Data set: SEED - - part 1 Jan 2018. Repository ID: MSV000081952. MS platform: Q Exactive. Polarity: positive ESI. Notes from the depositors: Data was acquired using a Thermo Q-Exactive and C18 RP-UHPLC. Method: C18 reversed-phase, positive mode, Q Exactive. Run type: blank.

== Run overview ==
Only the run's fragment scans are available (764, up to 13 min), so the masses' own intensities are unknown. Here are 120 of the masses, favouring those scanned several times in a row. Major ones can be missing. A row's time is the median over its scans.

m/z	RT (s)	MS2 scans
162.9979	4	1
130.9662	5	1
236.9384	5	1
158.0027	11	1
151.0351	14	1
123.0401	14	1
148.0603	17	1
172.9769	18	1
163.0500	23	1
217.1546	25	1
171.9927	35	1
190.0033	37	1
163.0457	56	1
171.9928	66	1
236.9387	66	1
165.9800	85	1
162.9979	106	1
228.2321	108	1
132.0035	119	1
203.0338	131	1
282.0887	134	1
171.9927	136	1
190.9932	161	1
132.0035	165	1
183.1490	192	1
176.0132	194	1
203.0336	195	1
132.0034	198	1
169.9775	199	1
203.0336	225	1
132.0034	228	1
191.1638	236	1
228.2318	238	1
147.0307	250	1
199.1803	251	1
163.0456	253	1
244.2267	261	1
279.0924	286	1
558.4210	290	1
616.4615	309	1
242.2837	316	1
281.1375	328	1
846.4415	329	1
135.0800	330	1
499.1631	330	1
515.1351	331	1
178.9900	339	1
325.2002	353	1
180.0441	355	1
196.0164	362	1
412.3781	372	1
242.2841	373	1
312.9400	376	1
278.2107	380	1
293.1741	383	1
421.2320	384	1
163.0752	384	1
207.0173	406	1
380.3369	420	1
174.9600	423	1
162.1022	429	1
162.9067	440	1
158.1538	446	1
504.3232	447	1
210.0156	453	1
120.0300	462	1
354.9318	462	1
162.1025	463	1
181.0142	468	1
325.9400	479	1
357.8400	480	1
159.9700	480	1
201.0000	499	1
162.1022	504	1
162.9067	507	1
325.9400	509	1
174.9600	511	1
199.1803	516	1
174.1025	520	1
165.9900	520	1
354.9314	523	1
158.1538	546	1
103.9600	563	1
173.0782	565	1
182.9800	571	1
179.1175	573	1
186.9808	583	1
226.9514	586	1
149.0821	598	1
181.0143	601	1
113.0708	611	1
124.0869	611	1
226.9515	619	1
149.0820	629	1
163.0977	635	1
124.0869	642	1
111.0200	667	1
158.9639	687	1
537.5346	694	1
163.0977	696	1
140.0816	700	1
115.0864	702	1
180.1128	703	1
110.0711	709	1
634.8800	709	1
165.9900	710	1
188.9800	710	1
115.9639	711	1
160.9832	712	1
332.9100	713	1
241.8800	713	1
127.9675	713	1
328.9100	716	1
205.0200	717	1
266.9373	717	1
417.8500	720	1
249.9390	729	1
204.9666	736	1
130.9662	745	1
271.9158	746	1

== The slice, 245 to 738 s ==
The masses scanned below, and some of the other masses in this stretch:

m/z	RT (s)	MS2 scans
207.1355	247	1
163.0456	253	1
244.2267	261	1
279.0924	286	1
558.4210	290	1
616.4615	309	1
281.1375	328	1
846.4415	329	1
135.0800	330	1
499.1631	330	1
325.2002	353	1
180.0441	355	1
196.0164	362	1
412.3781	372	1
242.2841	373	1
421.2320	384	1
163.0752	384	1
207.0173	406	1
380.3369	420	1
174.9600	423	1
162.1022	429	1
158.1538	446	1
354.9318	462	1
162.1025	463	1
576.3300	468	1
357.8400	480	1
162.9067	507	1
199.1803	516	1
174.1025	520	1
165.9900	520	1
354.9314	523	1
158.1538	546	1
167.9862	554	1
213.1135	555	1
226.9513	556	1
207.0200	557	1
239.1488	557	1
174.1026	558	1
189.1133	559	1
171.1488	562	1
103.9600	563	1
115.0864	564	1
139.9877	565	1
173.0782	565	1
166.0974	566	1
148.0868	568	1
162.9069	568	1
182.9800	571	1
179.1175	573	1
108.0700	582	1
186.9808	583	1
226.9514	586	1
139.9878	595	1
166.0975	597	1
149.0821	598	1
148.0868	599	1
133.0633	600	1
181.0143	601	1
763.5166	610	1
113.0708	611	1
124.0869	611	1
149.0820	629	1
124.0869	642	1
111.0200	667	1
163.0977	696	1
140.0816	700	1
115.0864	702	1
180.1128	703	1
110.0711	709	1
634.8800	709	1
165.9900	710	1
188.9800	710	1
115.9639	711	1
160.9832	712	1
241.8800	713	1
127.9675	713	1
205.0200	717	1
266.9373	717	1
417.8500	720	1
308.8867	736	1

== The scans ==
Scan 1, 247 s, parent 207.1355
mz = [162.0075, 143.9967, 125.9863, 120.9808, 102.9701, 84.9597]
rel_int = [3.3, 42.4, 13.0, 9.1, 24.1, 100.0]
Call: Ion formula probably C11H20NaO2+. Another ion of the same compound would help confirm this. Much of the strong signal is not assigned to this ion.

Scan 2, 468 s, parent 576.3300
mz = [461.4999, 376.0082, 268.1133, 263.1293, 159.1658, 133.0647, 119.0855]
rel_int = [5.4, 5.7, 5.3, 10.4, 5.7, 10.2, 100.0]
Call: Ranked ion formulas (unconfirmed): C28H51NO9P+ 0.21; C35H46NO6+ 0.09.

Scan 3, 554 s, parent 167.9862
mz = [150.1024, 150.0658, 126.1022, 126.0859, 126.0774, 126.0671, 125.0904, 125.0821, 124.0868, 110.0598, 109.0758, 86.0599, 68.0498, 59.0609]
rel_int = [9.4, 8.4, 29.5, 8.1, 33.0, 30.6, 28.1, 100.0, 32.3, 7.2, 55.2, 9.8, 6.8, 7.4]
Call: Unassigned.

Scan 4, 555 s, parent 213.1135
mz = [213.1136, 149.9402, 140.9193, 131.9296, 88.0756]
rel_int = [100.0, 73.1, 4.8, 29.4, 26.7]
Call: Reads as inorganic or metal-containing ion. This scan alone may not settle the call. (p = 0.78)

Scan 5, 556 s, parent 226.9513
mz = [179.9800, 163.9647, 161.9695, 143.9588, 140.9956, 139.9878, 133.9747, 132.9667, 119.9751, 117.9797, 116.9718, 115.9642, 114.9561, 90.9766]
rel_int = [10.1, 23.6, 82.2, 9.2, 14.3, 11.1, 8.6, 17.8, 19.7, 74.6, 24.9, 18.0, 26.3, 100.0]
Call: Reads as salt cluster ion. (p = 0.80)

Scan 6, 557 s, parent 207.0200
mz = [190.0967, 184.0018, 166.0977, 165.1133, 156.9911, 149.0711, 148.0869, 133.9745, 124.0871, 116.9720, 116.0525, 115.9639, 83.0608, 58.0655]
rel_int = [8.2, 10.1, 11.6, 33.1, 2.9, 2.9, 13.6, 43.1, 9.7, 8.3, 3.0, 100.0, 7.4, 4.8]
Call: Unassigned.

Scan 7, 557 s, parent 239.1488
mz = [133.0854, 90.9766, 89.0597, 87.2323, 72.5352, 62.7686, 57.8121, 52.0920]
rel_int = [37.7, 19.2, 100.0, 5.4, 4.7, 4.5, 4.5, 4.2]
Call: Likely pentaethylene glycol, OCCOCCOCCOCCOCCO (C10H22O6, [M+H]+). (p = 0.89). Likely class: Organooxygen compounds.
Ranked candidates for C10H22O6 [M+H]+: pentaethylene glycol, OCCOCCOCCOCCOCCO 89% | not listed 11%
Fragment ions: m/z 133.0854 C6H13O3+ | m/z 89.0597 C4H9O2+

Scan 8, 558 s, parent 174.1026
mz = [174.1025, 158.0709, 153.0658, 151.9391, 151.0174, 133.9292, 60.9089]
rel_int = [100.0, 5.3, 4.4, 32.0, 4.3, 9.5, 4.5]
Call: Unknown.

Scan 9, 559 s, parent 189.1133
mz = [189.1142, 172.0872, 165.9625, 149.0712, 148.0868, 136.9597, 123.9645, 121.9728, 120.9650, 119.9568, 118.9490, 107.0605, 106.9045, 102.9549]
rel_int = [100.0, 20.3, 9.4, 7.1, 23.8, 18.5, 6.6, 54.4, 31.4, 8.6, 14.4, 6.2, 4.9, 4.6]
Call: Reads as inorganic or metal-containing ion. (p = 0.80)

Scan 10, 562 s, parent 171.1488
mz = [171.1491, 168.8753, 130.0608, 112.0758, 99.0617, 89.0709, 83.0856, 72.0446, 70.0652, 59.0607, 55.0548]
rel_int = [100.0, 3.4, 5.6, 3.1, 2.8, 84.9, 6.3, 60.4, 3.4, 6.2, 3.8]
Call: Likely formula C9H18N2O ([M+H]+, ion C9H19N2O+). (p = 0.90).
Ranked candidates for C9H18N2O [M+H]+: 3-Cyclohexyl-1,1-dimethylurea, CN(C)C(=O)NC1CCCCC1 28% | not listed 72%
Fragment ions: m/z 171.1491 C9H19N2O+ precursor | m/z 89.0709 C3H9N2O+ loss of C6H10 | m/z 83.0856 C6H11+ loss of C3H8N2O | m/z 72.0446 C3H6NO+ loss of C6H13N | m/z 70.0652 C4H8N+ | m/z 59.0607 C2H7N2+ | m/z 55.0548 C4H7+

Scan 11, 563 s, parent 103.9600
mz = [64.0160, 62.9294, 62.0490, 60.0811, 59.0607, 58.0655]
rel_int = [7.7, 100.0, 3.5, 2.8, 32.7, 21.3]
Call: Not annotated.

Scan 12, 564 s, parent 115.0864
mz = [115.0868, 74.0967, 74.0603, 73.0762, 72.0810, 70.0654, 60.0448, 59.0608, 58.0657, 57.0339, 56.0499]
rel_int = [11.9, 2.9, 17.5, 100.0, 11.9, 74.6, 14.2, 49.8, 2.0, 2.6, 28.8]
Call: Likely formula C5H10N2O ([M+H]+, ion C5H11N2O+). (p = 0.74).
Ranked candidates for C5H10N2O [M+H]+: N-ethanimidoyl-N-methylacetamide, CC(=N)N(C)C(C)=O 10% | not listed 90%
Fragment ions: m/z 115.0868 C5H11N2O+ precursor | m/z 74.0603 C3H8NO+ loss of C2H3N | m/z 73.0762 C3H9N2+ loss of C2H2O | m/z 72.0810 C4H10N+ loss of HNCO | m/z 70.0654 C4H8N+ loss of CH3NO | m/z 60.0448 C2H6NO+ loss of C3H5N | m/z 59.0608 C2H7N2+ loss of C3H4O | m/z 56.0499 C3H6N+ loss of C2H5NO

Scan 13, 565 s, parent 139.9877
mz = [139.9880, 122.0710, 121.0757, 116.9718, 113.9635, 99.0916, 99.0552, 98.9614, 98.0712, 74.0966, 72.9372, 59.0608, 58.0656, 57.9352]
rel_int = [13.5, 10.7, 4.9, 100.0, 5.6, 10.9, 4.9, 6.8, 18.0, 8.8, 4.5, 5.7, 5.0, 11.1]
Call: Likely nickel adduct ion: NiC4H6N2+. (p = 0.60)

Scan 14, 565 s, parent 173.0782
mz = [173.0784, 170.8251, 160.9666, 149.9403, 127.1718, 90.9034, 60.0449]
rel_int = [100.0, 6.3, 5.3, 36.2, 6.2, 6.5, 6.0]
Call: Reads as inorganic or metal-containing ion. This scan alone may not settle the call. (p = 0.78)

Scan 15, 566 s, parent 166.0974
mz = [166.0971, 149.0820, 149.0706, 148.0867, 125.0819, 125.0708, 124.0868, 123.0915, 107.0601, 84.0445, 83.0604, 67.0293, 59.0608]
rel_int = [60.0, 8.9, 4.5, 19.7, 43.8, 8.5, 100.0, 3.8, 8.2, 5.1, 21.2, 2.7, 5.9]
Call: Likely formula C8H11N3O ([M+H]+, ion C8H12N3O+). (p = 0.89).
Ranked candidates for C8H11N3O [M+H]+: N-(2,5-dimethylpyrimidin-4-yl)acetamide, CC(=O)Nc1nc(C)ncc1C (in silico) 9% | CC(=O)Nc1cnc(C)nc1C (in silico) 4% | CC(=O)Nc1nc(C)cnc1C (in silico) 4% | not listed 83%
Fragment ions: m/z 166.0971 C8H12N3O+ precursor | m/z 149.0706 C8H9N2O+ loss of NH3 | m/z 148.0867 C8H10N3+ loss of H2O | m/z 125.0708 C6H9N2O+ loss of C2H3N | m/z 124.0868 C6H10N3+ loss of C2H2O | m/z 107.0601 C6H7N2+ loss of C2H5NO | m/z 84.0445 C4H6NO+ loss of C4H6N2 | m/z 83.0604 C4H7N2+ loss of C4H5NO | m/z 59.0608 C2H7N2+

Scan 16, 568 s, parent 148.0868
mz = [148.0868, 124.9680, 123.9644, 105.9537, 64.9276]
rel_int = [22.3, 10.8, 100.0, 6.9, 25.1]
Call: Ion formula probably C8H10N3+. The call may need more than this one scan. Much of the strong signal is not assigned to this ion.

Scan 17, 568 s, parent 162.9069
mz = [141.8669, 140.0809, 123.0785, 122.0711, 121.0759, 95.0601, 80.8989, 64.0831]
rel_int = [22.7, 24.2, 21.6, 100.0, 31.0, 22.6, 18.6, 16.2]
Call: Unassigned.

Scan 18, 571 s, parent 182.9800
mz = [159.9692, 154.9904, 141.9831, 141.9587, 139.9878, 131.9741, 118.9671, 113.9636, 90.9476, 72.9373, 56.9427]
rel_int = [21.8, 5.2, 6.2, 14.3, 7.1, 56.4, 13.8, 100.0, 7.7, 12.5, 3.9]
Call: Reads as inorganic or metal-containing ion. (p = 0.80)

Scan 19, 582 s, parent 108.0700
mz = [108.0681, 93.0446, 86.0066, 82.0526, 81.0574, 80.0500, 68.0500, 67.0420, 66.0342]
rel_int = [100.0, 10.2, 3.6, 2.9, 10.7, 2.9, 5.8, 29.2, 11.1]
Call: Unassigned.

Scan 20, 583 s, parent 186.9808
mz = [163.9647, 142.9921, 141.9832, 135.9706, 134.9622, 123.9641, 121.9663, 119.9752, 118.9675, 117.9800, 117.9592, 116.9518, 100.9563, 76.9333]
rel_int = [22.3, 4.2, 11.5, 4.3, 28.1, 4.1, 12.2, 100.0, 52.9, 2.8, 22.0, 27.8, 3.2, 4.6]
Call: Reads as inorganic or metal-containing ion. (p = 0.80)

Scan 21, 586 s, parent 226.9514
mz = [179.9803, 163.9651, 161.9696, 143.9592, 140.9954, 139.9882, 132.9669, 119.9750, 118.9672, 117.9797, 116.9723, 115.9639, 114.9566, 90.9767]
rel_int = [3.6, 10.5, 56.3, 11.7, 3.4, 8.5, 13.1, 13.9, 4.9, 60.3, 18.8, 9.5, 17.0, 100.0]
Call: Reads as salt cluster ion. (p = 0.80)

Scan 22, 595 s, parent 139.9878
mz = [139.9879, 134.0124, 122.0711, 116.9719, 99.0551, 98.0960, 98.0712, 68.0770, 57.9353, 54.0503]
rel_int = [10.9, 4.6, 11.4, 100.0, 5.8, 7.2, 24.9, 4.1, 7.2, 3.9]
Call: Reads as inorganic or metal-containing ion. (p = 0.80)

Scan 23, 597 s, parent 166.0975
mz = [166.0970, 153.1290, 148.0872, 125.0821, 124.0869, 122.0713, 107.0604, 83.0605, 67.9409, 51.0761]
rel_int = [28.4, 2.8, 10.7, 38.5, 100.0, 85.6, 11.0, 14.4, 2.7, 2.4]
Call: Likely formula C8H11N3O ([M+H]+, ion C8H12N3O+). (p = 0.89).
Ranked candidates for C8H11N3O [M+H]+: N-[(2-methylpyrimidin-4-yl)methyl]acetamide, CC(=O)NCc1ccnc(C)n1 5% | CC(=O)Cc1cnc(C)nc1N (in silico) 5% | Cc1ncc(CCC=O)c(N)n1 (in silico) 3% | not listed 87%
Fragment ions: m/z 166.0970 C8H12N3O+ precursor | m/z 148.0872 C8H10N3+ loss of H2O | m/z 124.0869 C6H10N3+ loss of C2H2O | m/z 122.0713 C6H8N3+ loss of C2H4O | m/z 107.0604 C6H7N2+ loss of C2H5NO | m/z 83.0605 C4H7N2+ loss of C4H5NO

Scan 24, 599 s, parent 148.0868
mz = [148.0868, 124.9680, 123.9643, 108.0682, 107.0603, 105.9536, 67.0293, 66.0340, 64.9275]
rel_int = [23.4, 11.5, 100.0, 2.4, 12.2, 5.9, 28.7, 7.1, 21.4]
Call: Ion formula probably C8H10N3+. Much of the strong signal is not assigned to this ion.

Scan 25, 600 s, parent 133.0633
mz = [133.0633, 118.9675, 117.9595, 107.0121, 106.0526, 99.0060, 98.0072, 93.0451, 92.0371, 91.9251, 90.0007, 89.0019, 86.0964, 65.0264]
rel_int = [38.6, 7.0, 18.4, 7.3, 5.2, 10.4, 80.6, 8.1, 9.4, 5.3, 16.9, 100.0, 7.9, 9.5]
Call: No confident match or formula.

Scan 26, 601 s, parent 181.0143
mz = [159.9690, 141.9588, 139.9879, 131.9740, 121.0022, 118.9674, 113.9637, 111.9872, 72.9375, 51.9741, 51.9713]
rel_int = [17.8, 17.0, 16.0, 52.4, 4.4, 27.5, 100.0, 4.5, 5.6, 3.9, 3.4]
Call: Reads as inorganic or metal-containing ion. (p = 0.80)

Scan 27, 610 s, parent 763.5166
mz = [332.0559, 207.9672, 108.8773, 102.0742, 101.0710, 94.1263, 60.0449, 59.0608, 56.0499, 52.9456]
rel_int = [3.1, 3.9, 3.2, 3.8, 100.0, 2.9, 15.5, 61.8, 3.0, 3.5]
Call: No annotation.

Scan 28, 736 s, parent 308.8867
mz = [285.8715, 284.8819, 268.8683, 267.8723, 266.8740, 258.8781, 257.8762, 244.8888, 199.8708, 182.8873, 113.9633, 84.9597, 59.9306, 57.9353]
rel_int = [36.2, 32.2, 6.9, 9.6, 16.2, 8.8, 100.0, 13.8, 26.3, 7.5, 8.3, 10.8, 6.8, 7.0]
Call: Reads as inorganic or metal-containing ion. (p = 0.65)

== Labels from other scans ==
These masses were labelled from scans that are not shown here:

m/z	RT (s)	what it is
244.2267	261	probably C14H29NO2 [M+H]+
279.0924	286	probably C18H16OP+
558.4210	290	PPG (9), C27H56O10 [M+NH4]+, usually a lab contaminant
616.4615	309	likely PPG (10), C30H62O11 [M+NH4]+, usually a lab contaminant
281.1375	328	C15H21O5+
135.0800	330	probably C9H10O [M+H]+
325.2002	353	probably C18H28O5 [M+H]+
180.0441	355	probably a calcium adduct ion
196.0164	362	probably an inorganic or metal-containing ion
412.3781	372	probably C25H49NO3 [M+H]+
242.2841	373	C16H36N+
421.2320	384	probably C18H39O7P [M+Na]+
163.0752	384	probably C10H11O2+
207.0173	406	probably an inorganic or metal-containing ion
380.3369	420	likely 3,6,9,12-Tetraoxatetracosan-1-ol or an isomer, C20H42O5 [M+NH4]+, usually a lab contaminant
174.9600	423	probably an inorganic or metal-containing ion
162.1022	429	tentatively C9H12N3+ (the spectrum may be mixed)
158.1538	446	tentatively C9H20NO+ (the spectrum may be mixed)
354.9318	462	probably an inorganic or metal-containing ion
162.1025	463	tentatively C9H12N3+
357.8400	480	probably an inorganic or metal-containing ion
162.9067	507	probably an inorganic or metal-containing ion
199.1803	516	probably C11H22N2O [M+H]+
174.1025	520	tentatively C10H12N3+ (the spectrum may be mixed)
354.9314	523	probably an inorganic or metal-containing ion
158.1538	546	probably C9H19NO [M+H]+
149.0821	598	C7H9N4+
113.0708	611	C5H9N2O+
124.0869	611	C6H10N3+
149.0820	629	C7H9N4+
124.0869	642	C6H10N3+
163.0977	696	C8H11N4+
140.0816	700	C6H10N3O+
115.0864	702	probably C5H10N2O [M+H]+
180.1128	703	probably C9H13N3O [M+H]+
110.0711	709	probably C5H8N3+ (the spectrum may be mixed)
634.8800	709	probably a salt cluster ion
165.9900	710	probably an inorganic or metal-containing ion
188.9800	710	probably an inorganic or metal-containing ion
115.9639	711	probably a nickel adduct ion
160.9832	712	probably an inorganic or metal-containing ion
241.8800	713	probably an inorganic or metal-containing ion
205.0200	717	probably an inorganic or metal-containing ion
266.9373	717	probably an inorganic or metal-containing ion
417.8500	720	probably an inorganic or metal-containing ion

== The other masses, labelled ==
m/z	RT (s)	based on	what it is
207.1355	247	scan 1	tentatively C11H20NaO2+ (the spectrum may be mixed)
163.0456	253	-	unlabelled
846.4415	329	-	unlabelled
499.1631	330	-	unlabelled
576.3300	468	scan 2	unlabelled
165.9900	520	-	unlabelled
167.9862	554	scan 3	unlabelled
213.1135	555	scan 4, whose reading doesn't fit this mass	unlabelled
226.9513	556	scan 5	probably a salt cluster ion
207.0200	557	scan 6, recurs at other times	unlabelled (perhaps background, or a peak's tail)
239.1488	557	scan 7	likely pentaethylene glycol, C10H22O6 [M+H]+, usually a lab contaminant
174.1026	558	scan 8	unlabelled
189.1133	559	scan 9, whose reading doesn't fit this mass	unlabelled
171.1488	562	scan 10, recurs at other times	probably C9H18N2O [M+H]+ (perhaps background, or a peak's tail)
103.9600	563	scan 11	unlabelled
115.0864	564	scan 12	probably C5H10N2O [M+H]+
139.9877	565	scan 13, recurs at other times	probably a nickel adduct ion (perhaps background, or a peak's tail)
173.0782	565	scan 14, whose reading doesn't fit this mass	unlabelled
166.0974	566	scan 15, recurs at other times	probably C8H11N3O [M+H]+ (perhaps background, or a peak's tail)
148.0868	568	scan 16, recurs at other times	tentatively C8H10N3+ (the spectrum may be mixed) (perhaps background, or a peak's tail)
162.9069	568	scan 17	unlabelled
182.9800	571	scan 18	probably an inorganic or metal-containing ion
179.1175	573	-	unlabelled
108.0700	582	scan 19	unlabelled
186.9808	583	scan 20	probably an inorganic or metal-containing ion
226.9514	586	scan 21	probably a salt cluster ion
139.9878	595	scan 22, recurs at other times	probably an inorganic or metal-containing ion (perhaps background, or a peak's tail)
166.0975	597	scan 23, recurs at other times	probably C8H11N3O [M+H]+ (perhaps background, or a peak's tail)
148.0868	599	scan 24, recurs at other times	tentatively C8H10N3+ (the spectrum may be mixed) (perhaps background, or a peak's tail)
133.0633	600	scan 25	unlabelled
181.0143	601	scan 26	probably an inorganic or metal-containing ion
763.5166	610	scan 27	unlabelled
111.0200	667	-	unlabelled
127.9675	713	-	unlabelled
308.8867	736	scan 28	probably an inorganic or metal-containing ion